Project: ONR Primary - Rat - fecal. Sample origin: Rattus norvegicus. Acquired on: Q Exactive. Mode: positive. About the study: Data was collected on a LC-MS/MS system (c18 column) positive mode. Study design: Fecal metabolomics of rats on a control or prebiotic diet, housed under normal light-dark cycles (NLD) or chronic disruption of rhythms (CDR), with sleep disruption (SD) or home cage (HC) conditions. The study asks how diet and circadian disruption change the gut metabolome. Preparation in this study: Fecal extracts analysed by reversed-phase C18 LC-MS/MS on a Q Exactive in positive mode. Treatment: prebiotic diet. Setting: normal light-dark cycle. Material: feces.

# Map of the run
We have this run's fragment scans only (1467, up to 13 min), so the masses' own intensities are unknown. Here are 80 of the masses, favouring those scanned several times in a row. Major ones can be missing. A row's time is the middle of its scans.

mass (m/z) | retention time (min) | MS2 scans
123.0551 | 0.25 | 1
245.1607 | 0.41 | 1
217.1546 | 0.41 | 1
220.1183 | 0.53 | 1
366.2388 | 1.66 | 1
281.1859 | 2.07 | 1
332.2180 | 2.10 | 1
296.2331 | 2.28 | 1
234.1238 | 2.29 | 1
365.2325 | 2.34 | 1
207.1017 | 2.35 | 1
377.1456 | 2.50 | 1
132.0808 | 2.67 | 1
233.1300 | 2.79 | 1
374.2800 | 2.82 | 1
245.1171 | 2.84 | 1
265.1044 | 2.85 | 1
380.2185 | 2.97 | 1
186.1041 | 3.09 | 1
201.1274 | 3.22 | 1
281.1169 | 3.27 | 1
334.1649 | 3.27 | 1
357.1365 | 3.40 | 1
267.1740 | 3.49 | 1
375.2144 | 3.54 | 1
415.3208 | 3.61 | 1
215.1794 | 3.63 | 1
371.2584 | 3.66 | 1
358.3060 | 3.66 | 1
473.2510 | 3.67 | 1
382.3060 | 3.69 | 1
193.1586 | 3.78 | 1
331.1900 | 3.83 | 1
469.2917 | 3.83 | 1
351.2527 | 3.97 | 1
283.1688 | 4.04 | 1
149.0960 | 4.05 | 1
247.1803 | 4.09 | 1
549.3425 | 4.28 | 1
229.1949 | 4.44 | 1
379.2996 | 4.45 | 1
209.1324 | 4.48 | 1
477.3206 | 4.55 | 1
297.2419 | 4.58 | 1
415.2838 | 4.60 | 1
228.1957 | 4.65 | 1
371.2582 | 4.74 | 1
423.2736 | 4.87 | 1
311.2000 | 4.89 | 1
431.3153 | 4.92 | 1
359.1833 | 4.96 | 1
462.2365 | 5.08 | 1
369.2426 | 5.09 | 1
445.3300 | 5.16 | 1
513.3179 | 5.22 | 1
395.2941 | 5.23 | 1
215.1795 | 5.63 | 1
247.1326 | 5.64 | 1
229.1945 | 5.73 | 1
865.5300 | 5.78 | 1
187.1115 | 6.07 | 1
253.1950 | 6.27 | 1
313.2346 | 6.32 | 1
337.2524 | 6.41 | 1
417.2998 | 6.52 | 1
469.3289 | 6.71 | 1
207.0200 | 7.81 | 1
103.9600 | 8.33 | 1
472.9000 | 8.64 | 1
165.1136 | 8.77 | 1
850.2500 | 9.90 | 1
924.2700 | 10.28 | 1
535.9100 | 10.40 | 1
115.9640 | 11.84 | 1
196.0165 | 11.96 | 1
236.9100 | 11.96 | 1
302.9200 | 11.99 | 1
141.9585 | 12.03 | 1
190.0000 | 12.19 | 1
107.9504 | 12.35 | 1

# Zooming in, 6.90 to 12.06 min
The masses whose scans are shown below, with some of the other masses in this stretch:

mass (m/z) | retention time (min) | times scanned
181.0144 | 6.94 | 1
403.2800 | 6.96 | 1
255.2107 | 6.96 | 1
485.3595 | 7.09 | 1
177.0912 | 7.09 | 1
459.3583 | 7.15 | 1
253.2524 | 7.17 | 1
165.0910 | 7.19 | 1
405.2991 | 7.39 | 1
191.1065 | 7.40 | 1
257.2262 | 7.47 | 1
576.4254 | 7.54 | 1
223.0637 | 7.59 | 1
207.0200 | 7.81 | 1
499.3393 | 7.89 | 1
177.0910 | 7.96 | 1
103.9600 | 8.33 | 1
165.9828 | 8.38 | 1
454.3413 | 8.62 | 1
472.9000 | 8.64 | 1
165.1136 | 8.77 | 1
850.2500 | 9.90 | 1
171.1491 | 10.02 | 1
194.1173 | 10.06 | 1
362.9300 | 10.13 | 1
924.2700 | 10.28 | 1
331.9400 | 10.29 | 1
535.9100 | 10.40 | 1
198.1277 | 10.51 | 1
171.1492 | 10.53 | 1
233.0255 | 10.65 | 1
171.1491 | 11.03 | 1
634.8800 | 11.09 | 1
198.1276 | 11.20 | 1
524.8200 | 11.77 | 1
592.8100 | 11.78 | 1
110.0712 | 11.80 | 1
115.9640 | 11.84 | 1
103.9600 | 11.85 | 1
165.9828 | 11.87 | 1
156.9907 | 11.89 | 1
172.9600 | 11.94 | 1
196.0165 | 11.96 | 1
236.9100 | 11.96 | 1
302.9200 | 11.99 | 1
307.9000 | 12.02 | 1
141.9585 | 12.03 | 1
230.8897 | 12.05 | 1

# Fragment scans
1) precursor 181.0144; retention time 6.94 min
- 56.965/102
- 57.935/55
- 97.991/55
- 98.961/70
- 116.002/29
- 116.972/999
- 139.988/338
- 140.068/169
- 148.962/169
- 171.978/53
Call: Reads as inorganic or metal-containing ion.

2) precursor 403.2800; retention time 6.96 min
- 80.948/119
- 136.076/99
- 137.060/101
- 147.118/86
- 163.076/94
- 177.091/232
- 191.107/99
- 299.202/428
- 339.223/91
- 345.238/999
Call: Small ions: 147.118 C11H15+, 137.060 C8H9O2+, 136.076 C8H10NO+. Formula candidates: C20H39N2O6+ 0.47.

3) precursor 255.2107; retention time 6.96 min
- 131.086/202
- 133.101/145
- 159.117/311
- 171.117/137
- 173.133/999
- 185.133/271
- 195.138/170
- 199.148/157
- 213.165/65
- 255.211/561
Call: Composition C19H27+; not identified further.
Assigned peaks:
m/z 131.086 C10H11+
m/z 133.101 C10H13+
m/z 159.117 C12H15+ loss of C7H12
m/z 171.117 C13H15+ loss of C6H12
m/z 173.133 C13H17+ loss of C6H10
m/z 185.133 C14H17+ loss of C5H10
m/z 199.148 C15H19+ loss of C4H8
m/z 213.165 C16H21+ loss of C3H6
m/z 255.211 precursor
Structure candidates, most likely first:
18-Norabieta-8,11,13-trien-4-ol, CC(C)c1ccc2c(c1)CCC1C(C)(O)CCCC21C as [M+H-H2O]+: 31%
C=C1CCCC2(C)c3ccc(C(C)C)cc3CCC12 as [M+H]+: 17%
CC1=CCC2(C)c3ccc(C(C)C)cc3CCC2C1 as [M+H]+: 4%
not listed: 48%

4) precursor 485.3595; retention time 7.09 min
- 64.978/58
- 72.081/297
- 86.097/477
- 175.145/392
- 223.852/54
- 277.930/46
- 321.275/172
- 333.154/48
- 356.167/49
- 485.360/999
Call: Small ions: 86.097 C5H12N+, 72.081 C4H10N+. Formula candidates: C26H49N2O6+ 0.13.

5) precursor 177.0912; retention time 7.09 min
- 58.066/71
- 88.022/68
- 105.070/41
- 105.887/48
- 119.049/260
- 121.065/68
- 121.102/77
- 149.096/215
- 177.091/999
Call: Composition C11H13O2+; not identified further.
Assigned peaks:
m/z 105.070 C8H9+ loss of C3H4O2
m/z 119.049 C8H7O+ loss of C3H6O
m/z 121.065 C8H9O+ loss of C3H4O
m/z 121.102 C9H13+ loss of C2O2
m/z 149.096 C10H13O+ loss of CO
m/z 177.091 precursor

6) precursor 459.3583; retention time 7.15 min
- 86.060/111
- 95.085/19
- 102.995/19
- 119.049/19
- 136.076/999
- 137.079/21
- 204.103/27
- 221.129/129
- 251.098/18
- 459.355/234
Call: Composition C28H47N2O3+; not identified further. Another ion of the same compound would help confirm this.
Assigned peaks:
m/z 86.060 C4H8NO+
m/z 136.076 C8H10NO+
m/z 221.129 C12H17N2O2+
m/z 459.355 precursor

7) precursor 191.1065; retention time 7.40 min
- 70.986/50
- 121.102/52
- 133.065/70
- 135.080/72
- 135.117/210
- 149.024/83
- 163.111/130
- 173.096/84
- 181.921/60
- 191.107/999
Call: Composition C12H15O2+; not identified further.
Assigned peaks:
m/z 121.102 C9H13+ loss of C3H2O2
m/z 133.065 C9H9O+ loss of C3H6O
m/z 135.080 C9H11O+ loss of C3H4O
m/z 135.117 C10H15+ loss of C2O2
m/z 163.111 C11H15O+ loss of CO
m/z 173.096 C12H13O+ loss of H2O
m/z 191.107 precursor

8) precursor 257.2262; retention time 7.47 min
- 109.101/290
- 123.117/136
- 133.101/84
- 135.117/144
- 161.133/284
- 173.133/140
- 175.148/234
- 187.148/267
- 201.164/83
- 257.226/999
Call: Composition C19H29+; not identified further.
Assigned peaks:
m/z 109.101 C8H13+
m/z 123.117 C9H15+
m/z 133.101 C10H13+
m/z 135.117 C10H15+
m/z 161.133 C12H17+ loss of C7H12
m/z 173.133 C13H17+ loss of C6H12
m/z 175.148 C13H19+ loss of C6H10
m/z 187.148 C14H19+ loss of C5H10
m/z 201.164 C15H21+ loss of C4H8
m/z 257.226 precursor

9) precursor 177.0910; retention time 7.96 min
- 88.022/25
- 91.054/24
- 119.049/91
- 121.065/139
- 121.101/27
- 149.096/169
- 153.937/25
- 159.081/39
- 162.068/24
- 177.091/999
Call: Composition C11H13O2+; not identified further.
Assigned peaks:
m/z 91.054 C7H7+ loss of C4H6O2
m/z 119.049 C8H7O+ loss of C3H6O
m/z 121.065 C8H9O+ loss of C3H4O
m/z 121.101 C9H13+ loss of C2O2
m/z 149.096 C10H13O+ loss of CO
m/z 159.081 C11H11O+ loss of H2O
m/z 162.068 C10H10O2+•
m/z 177.091 precursor

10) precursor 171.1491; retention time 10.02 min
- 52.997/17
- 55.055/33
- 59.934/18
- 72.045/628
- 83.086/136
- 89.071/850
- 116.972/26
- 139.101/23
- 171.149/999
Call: Ion C9H19N2O+, likely [M+H]+ of C9H18N2O; structure open.
Assigned peaks:
m/z 72.045 C3H6NO+ loss of C6H13N
m/z 83.086 C6H11+ loss of C3H8N2O
m/z 89.071 C3H9N2O+ loss of C6H10
m/z 171.149 precursor
Structure candidates for C9H18N2O [M+H]+, most likely first:
3-Cyclohexyl-1,1-dimethylurea, CN(C)C(=O)NC1CCCCC1: 28%
not listed: 72%

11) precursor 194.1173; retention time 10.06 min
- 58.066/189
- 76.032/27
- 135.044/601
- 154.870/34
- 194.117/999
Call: Ion C11H16NO2+, likely [M+H]+ of C11H15NO2; structure open.
Assigned peaks:
m/z 58.066 C3H8N+
m/z 135.044 C8H7O2+ loss of C3H9N
m/z 194.117 precursor
Structure candidates for C11H15NO2 [M+H]+, most likely first:
1,3-Benzodioxolylbutanamine, CCC(N)Cc1ccc2c(c1)OCO2: 24%
3-[[ethyl(methyl)amino]methyl]benzoic acid, CCN(C)Cc1cccc(C(=O)O)c1: 6%
CNC(C)Cc1cccc(C(=O)O)c1 (in silico): 3%
not listed: 67%

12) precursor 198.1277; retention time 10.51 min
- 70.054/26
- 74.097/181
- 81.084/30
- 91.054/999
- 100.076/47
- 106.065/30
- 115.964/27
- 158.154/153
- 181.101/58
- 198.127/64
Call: Composition C14H16N+; not identified further. Likely class: Benzene and substituted derivatives.
Assigned peaks:
m/z 91.054 C7H7+
m/z 181.101 C14H13+ loss of NH3
m/z 198.127 precursor

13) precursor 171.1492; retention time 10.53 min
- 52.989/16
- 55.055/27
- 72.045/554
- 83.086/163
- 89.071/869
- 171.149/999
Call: Ion C9H19N2O+, likely [M+H]+ of C9H18N2O; structure open.
Assigned peaks:
m/z 72.045 C3H6NO+ loss of C6H13N
m/z 83.086 C6H11+ loss of C3H8N2O
m/z 89.071 C3H9N2O+ loss of C6H10
m/z 171.149 precursor
Structure candidates for C9H18N2O [M+H]+, most likely first:
3-Cyclohexyl-1,1-dimethylurea, CN(C)C(=O)NC1CCCCC1: 28%
not listed: 72%

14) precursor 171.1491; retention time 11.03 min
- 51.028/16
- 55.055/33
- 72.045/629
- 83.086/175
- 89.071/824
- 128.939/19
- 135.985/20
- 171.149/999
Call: Ion C9H19N2O+, likely [M+H]+ of C9H18N2O; structure open.
Assigned peaks:
m/z 55.055 C4H7+
m/z 72.045 C3H6NO+ loss of C6H13N
m/z 83.086 C6H11+ loss of C3H8N2O
m/z 89.071 C3H9N2O+ loss of C6H10
m/z 171.149 precursor
Structure candidates for C9H18N2O [M+H]+, most likely first:
3-Cyclohexyl-1,1-dimethylurea, CN(C)C(=O)NC1CCCCC1: 28%
not listed: 72%

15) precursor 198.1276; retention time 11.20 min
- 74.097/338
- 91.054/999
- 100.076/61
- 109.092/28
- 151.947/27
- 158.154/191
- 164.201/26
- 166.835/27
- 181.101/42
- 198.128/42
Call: Composition C14H16N+; not identified further. Likely class: Benzene and substituted derivatives.
Assigned peaks:
m/z 91.054 C7H7+
m/z 181.101 C14H13+ loss of NH3
m/z 198.128 precursor

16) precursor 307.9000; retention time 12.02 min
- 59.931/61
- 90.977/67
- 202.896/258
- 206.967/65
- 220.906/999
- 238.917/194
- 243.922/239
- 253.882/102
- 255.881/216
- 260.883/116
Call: Reads as inorganic or metal-containing ion.

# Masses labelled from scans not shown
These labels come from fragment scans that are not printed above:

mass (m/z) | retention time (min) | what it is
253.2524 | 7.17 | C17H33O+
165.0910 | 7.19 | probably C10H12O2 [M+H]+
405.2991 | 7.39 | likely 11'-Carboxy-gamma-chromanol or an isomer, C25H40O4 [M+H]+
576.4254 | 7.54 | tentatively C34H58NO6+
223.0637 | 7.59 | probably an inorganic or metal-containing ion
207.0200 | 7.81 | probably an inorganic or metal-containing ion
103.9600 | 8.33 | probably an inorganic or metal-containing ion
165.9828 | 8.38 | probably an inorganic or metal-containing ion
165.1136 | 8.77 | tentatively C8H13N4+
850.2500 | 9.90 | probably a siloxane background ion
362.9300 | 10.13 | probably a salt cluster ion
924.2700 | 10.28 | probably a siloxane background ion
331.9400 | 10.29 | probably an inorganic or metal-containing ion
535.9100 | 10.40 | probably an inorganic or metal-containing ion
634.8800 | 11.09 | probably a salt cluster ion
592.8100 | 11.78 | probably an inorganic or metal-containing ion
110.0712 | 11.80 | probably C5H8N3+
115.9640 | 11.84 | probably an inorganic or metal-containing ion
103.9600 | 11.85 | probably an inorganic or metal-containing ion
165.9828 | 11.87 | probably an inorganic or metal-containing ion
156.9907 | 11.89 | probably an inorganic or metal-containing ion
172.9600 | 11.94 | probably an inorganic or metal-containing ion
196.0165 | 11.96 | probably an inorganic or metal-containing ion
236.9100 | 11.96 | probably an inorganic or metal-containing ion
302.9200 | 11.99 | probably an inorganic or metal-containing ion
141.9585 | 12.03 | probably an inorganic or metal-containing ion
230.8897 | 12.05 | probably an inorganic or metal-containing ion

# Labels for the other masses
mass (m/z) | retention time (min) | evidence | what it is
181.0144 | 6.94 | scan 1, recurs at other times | probably an inorganic or metal-containing ion (perhaps background, or a peak's tail)
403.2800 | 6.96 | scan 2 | unknown
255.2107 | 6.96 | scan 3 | C19H27+
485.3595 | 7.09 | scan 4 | unknown
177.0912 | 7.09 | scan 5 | C11H13O2+
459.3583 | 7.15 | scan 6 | probably C28H47N2O3+
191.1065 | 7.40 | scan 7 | C12H15O2+
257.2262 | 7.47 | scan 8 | C19H29+
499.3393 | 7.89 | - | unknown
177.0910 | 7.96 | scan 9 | C11H13O2+
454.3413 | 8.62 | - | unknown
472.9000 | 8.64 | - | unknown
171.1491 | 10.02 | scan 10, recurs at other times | probably C9H18N2O [M+H]+ (perhaps background, or a peak's tail)
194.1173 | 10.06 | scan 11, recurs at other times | probably C11H15NO2 [M+H]+ (perhaps background, or a peak's tail)
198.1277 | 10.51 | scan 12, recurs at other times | C14H16N+ (perhaps background, or a peak's tail)
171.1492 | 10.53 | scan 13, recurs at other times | probably C9H18N2O [M+H]+ (perhaps background, or a peak's tail)
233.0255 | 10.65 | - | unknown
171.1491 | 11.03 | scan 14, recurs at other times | probably C9H18N2O [M+H]+ (perhaps background, or a peak's tail)
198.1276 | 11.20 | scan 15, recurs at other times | C14H16N+ (perhaps background, or a peak's tail)
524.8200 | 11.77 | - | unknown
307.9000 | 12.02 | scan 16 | probably an inorganic or metal-containing ion